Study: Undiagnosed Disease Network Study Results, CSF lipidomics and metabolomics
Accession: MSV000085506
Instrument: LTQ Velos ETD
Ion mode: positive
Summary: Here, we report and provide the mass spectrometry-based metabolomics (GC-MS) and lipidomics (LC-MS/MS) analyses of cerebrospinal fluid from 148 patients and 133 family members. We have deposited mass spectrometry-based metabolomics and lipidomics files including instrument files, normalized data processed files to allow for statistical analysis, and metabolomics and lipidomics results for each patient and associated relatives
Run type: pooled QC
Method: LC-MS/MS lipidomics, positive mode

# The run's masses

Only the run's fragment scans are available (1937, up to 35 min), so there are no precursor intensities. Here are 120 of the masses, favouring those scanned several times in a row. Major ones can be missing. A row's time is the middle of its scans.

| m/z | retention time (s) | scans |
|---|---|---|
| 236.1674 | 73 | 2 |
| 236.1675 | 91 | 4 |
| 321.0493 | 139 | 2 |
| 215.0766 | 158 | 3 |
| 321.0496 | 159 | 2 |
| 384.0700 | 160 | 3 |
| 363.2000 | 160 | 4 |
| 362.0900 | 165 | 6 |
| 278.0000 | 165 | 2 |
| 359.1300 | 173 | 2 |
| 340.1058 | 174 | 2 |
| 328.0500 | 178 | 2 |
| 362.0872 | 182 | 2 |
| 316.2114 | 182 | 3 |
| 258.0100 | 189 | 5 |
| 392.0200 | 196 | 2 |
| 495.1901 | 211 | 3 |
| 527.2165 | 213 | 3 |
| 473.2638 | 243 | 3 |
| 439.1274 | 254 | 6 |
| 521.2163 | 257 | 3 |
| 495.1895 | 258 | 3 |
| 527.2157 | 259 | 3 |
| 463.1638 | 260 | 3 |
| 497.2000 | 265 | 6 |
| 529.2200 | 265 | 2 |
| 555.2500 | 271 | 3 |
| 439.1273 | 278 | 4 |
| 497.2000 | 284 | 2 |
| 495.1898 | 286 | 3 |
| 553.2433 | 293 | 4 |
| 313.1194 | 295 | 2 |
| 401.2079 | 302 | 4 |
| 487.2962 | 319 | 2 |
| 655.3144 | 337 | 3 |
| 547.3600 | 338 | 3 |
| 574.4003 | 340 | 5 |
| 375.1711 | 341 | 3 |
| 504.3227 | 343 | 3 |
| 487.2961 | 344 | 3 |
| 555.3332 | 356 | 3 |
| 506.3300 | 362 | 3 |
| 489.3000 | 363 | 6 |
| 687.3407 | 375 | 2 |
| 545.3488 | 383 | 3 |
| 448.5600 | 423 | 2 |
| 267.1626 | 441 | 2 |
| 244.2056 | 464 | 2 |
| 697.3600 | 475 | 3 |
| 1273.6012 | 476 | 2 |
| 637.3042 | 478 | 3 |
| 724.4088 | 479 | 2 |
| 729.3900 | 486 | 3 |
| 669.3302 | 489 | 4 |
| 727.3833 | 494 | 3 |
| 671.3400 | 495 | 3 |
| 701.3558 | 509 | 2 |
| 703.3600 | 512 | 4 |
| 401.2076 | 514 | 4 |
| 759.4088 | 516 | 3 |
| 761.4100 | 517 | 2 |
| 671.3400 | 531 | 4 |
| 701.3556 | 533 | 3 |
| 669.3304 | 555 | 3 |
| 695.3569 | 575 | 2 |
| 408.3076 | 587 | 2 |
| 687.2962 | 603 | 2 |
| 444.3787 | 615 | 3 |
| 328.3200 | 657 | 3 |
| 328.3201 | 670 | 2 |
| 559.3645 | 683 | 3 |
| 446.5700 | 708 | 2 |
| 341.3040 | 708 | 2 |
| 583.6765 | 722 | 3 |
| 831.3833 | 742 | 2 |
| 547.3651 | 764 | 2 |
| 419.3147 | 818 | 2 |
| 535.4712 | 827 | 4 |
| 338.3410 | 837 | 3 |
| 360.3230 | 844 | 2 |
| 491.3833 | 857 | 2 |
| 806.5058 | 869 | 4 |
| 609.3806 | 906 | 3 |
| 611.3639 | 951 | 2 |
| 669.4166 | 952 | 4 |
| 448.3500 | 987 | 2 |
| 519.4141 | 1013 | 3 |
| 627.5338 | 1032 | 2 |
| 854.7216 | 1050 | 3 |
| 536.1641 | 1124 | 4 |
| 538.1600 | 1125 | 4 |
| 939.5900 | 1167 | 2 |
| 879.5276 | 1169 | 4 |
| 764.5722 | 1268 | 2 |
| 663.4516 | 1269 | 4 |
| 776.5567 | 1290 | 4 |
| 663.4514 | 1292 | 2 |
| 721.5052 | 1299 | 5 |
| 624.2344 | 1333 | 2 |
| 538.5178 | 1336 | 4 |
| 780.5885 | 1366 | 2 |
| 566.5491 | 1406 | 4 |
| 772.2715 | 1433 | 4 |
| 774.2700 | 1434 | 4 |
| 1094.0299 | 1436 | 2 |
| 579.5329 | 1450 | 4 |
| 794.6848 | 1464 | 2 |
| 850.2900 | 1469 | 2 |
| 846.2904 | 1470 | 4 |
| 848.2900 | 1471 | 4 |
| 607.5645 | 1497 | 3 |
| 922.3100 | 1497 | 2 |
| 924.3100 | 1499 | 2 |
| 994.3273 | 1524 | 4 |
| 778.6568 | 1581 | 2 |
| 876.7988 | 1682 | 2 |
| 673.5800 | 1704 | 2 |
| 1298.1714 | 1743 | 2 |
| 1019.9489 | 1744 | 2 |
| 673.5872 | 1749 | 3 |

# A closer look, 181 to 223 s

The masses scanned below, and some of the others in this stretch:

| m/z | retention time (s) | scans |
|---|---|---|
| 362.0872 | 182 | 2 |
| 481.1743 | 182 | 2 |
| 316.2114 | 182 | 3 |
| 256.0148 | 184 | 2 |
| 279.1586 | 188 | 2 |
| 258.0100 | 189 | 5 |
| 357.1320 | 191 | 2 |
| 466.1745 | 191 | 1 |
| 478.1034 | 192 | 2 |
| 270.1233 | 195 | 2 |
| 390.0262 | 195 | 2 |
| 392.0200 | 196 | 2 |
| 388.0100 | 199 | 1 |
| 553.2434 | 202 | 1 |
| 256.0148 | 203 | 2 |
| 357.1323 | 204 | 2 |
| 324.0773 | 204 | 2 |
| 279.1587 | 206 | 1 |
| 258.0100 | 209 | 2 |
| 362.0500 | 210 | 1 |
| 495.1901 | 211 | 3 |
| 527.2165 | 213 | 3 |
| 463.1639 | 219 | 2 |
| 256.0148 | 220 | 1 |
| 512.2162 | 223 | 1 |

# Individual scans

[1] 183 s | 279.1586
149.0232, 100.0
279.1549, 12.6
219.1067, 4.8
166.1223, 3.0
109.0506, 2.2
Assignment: Likely formula C16H22O4 ([M+H]+, ion C16H23O4+). Confidence 0.90. Likely class: Benzene and substituted derivatives.
Assigned peaks:
  149.0232 C8H5O3+

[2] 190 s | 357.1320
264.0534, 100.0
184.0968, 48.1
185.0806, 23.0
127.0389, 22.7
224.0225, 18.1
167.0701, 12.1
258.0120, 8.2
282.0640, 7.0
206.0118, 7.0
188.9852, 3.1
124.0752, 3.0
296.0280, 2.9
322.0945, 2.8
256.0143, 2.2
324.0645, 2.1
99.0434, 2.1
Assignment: [M+NH4]+ of topiramate (C12H21NO8S); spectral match. CC1(C)OC2COC3(COS(N)(=O)=O)OC(C)(C)OC3C2O1 Regioisomers cannot be ruled out by MS2. Compound class: Dioxolopyrans.
Assigned peaks:
  99.0434 C5H7O2+
  127.0389 C6H7O3+
  167.0701 C9H11O3+
  184.0968 C9H14NO3+
  185.0806 C9H13O4+
  224.0225 C6H10NO6S+
  264.0534 C9H14NO6S+
  282.0640 C9H16NO7S+
  322.0945 C12H20NO7S+

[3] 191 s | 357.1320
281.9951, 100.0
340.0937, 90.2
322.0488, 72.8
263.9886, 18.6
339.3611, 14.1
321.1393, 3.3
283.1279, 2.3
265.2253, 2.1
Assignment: Ion formula C12H25N2O8S+; adduct and structure open. This scan alone may not settle the call. Some main peaks are unassigned, so the spectrum may be mixed.

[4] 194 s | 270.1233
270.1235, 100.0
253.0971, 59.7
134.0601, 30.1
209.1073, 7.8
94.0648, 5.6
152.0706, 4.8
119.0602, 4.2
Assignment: Likely formula C15H15N3O2 ([M+H]+, ion C15H16N3O2+). Confidence 0.93. Likely class: Benzene and substituted derivatives.
Assigned peaks:
  94.0648 C6H8N+
  119.0602 C7H7N2+
  134.0601 C8H8NO+
  152.0706 C8H10NO2+
  209.1073 C14H13N2+
  253.0971 C15H13N2O2+
  270.1235 C15H16N3O2+ precursor

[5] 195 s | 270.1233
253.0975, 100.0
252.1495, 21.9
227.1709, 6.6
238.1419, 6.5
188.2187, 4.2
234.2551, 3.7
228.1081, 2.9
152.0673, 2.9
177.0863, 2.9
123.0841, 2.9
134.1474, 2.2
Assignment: Likely formula C15H15N3O2 ([M+H]+, ion C15H16N3O2+). Confidence 0.75.
Assigned peaks:
  253.0975 C15H13N2O2+

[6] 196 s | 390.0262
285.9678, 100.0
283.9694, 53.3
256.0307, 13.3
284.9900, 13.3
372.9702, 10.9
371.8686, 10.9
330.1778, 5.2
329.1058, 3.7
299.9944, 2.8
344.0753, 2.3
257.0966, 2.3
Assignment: Unassigned.

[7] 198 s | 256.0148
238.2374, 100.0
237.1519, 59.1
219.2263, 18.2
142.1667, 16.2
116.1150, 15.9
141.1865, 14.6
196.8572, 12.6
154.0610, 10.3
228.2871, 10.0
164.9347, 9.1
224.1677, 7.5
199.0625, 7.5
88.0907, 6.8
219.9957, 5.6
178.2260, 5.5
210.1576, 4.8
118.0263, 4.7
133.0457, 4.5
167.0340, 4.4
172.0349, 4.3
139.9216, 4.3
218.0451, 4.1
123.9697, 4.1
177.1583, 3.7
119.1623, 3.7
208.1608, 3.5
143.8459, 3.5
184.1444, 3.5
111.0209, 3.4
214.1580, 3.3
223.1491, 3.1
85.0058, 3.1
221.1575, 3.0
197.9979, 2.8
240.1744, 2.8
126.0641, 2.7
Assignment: Tentative composition C9H8Cl2N5+. This scan alone may not settle the call. Some main peaks are unassigned, so the spectrum may be mixed.

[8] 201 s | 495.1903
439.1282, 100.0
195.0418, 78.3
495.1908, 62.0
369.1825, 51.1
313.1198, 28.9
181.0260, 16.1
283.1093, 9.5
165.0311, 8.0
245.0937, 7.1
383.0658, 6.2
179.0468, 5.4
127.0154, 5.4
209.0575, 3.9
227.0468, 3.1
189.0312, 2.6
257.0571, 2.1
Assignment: Mass differences fit C4H8 to 439.1282. Formula candidates: C21H37O9P2+, score 0.50. The first would be C21H36O9P2 as [M+H]+. Under C21H37O9P2+: peaks explained: 439.1282 C17H29O9P2+, 383.0658 C13H21O9P2+, 369.1825 C19H30O5P+, 313.1198 C15H22O5P+, 283.1093 C14H20O4P+, 245.0937 C11H18O4P+, 195.0418 C6H12O5P+, 181.0260 C5H10O5P+, 179.0468 C6H12O4P+, 165.0311 C5H10O4P+, 127.0154 C2H8O4P+.

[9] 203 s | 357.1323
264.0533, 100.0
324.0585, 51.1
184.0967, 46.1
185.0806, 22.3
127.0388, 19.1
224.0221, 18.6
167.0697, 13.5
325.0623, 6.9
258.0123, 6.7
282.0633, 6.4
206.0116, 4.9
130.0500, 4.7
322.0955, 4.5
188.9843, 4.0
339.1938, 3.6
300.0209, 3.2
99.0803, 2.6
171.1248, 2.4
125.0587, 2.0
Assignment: [M+NH4]+ of C12H21NO8S; probably topiramate, CC1(C)OC2COC3(COS(N)(=O)=O)OC(C)(C)OC3C2O1 or a near isomer. Confidence 0.89. Likely class: Dioxolopyrans.
Assigned peaks:
  127.0388 C6H7O3+
  130.0500 C5H8NO3+
  167.0697 C9H11O3+
  184.0967 C9H14NO3+
  185.0806 C9H13O4+
  224.0221 C6H10NO6S+
  264.0533 C9H14NO6S+
  282.0633 C9H16NO7S+
  322.0955 C12H20NO7S+

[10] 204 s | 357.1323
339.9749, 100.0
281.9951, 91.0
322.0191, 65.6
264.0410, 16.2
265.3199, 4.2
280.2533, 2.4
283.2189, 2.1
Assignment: Ion formula C12H25N2O8S+; adduct and structure open. This scan alone may not settle the call. Some main peaks are unassigned, so the spectrum may be mixed.

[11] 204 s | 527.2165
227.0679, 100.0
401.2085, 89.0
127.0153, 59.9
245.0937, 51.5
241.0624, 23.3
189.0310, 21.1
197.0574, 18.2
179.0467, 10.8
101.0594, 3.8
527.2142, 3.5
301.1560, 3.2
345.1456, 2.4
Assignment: Likely formula C22H40O10P2 ([M+H]+, ion C22H41O10P2+). Confidence 0.81.
Candidates for C22H40O10P2 [M+H]+, with the chance of each:
  COP(=O)(OC)OCC(CO)(CO)COP(=O)(OC)Oc1ccc(C(C)(C)C)cc1C(C)(C)C (in silico): 0.14
  not listed: 0.86
Assigned peaks:
  127.0153 C2H8O4P+
  179.0467 C6H12O4P+
  189.0310 C7H10O4P+
  197.0574 C6H14O5P+
  227.0679 C7H16O6P+
  241.0624 C11H14O4P+
  245.0937 C11H18O4P+
  401.2085 C20H34O6P+
  527.2142 C22H41O10P2+ precursor

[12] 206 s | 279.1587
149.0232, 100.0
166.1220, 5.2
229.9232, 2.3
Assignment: Likely formula C16H22O4 ([M+H]+, ion C16H23O4+). Confidence 0.93. Likely class: Benzene and substituted derivatives.
Assigned peaks:
  149.0232 C8H5O3+

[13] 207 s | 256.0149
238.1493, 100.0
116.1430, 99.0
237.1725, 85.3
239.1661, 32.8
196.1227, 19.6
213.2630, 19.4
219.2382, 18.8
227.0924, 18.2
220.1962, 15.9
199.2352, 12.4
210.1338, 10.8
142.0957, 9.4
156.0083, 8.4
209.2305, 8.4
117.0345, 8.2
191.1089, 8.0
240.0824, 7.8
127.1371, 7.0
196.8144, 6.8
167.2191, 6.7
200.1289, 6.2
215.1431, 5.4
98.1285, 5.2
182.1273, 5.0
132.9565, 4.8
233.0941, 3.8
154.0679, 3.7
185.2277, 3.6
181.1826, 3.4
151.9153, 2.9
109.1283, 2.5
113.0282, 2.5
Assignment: Tentative composition C9H8Cl2N5+. This scan alone may not settle the call. Some main peaks are unassigned, so the spectrum may be mixed.

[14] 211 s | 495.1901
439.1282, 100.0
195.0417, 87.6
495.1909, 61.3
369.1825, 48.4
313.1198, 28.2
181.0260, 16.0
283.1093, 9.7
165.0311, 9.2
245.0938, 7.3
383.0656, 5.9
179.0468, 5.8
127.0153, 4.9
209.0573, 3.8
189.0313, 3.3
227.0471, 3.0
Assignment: Mass differences fit C4H8 to 439.1282. Formula candidates: C21H37O9P2+, score 0.71. The first would be C21H36O9P2 as [M+H]+. Under C21H37O9P2+: fragment formulas: 439.1282 C17H29O9P2+, 383.0656 C13H21O9P2+, 369.1825 C19H30O5P+, 313.1198 C15H22O5P+, 283.1093 C14H20O4P+, 245.0938 C11H18O4P+, 195.0417 C6H12O5P+, 181.0260 C5H10O5P+, 179.0468 C6H12O4P+, 165.0311 C5H10O4P+, 127.0153 C2H8O4P+.

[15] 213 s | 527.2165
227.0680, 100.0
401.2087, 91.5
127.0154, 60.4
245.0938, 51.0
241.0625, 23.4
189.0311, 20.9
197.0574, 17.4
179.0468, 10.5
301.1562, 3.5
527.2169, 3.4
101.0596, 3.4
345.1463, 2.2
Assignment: Likely formula C22H40O10P2 ([M+H]+, ion C22H41O10P2+). Confidence 0.81.
Candidates for C22H40O10P2 [M+H]+, with the chance of each:
  COP(=O)(OC)OCC(CO)(CO)COP(=O)(OC)Oc1ccc(C(C)(C)C)cc1C(C)(C)C (in silico): 0.14
  not listed: 0.86
Assigned peaks:
  127.0154 C2H8O4P+
  179.0468 C6H12O4P+
  189.0311 C7H10O4P+
  197.0574 C6H14O5P+
  227.0680 C7H16O6P+
  241.0625 C11H14O4P+
  245.0938 C11H18O4P+
  401.2087 C20H34O6P+
  527.2169 C22H41O10P2+ precursor

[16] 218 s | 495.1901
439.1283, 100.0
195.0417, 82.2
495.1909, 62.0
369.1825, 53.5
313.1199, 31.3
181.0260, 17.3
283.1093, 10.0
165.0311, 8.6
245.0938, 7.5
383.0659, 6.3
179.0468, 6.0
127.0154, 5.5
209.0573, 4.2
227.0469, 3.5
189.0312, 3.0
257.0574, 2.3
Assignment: Mass differences fit C4H8 to 439.1283. Formula candidates: C21H37O9P2+, score 0.59. The first would be C21H36O9P2 as [M+H]+. Under C21H37O9P2+: fragments: 439.1283 C17H29O9P2+, 383.0659 C13H21O9P2+, 369.1825 C19H30O5P+, 313.1199 C15H22O5P+, 283.1093 C14H20O4P+, 245.0938 C11H18O4P+, 209.0573 C7H14O5P+, 195.0417 C6H12O5P+, 181.0260 C5H10O5P+, 179.0468 C6H12O4P+, 165.0311 C5H10O4P+, 127.0154 C2H8O4P+.

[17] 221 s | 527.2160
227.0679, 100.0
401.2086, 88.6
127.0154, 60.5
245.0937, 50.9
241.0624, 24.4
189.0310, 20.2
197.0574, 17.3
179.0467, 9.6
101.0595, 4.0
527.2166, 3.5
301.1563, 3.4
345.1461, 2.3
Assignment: Likely formula C22H40O10P2 ([M+H]+, ion C22H41O10P2+). Confidence 0.81.
Candidates for C22H40O10P2 [M+H]+, with the chance of each:
  COP(=O)(OC)OCC(CO)(CO)COP(=O)(OC)Oc1ccc(C(C)(C)C)cc1C(C)(C)C (in silico): 0.14
  not listed: 0.86
Assigned peaks:
  101.0595 C5H9O2+
  127.0154 C2H8O4P+
  179.0467 C6H12O4P+
  189.0310 C7H10O4P+
  197.0574 C6H14O5P+
  227.0679 C7H16O6P+
  241.0624 C11H14O4P+
  245.0937 C11H18O4P+
  401.2086 C20H34O6P+
  527.2166 C22H41O10P2+ precursor

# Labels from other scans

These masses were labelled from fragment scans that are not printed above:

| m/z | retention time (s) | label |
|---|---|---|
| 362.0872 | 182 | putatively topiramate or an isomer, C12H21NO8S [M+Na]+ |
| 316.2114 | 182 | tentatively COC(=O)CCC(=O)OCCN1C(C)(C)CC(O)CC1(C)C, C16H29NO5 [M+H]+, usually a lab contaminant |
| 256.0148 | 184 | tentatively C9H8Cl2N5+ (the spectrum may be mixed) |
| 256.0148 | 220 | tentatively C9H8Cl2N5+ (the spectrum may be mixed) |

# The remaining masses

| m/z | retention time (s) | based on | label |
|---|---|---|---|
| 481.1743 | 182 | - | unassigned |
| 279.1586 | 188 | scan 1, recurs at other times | probably C16H22O4 [M+H]+ (perhaps background, or a peak's tail) |
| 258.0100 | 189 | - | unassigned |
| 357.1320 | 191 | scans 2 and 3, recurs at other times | putatively topiramate or an isomer, C12H21NO8S [M+NH4]+ (perhaps background, or a peak's tail) |
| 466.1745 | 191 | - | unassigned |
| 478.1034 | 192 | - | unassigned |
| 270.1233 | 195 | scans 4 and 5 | probably C15H15N3O2 [M+H]+ |
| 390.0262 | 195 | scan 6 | unassigned |
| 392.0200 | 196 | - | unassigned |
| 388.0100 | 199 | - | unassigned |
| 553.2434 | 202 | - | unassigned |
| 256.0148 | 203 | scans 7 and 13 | tentatively C9H8Cl2N5+ (the spectrum may be mixed) |
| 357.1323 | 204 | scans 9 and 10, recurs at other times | likely topiramate or an isomer, C12H21NO8S [M+NH4]+ (perhaps background, or a peak's tail) |
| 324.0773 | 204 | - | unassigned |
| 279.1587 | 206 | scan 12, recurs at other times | probably C16H22O4 [M+H]+ (perhaps background, or a peak's tail) |
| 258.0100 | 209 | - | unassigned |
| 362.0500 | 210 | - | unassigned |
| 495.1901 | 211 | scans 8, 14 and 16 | unassigned |
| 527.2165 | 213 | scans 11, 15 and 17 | probably C22H40O10P2 [M+H]+ |
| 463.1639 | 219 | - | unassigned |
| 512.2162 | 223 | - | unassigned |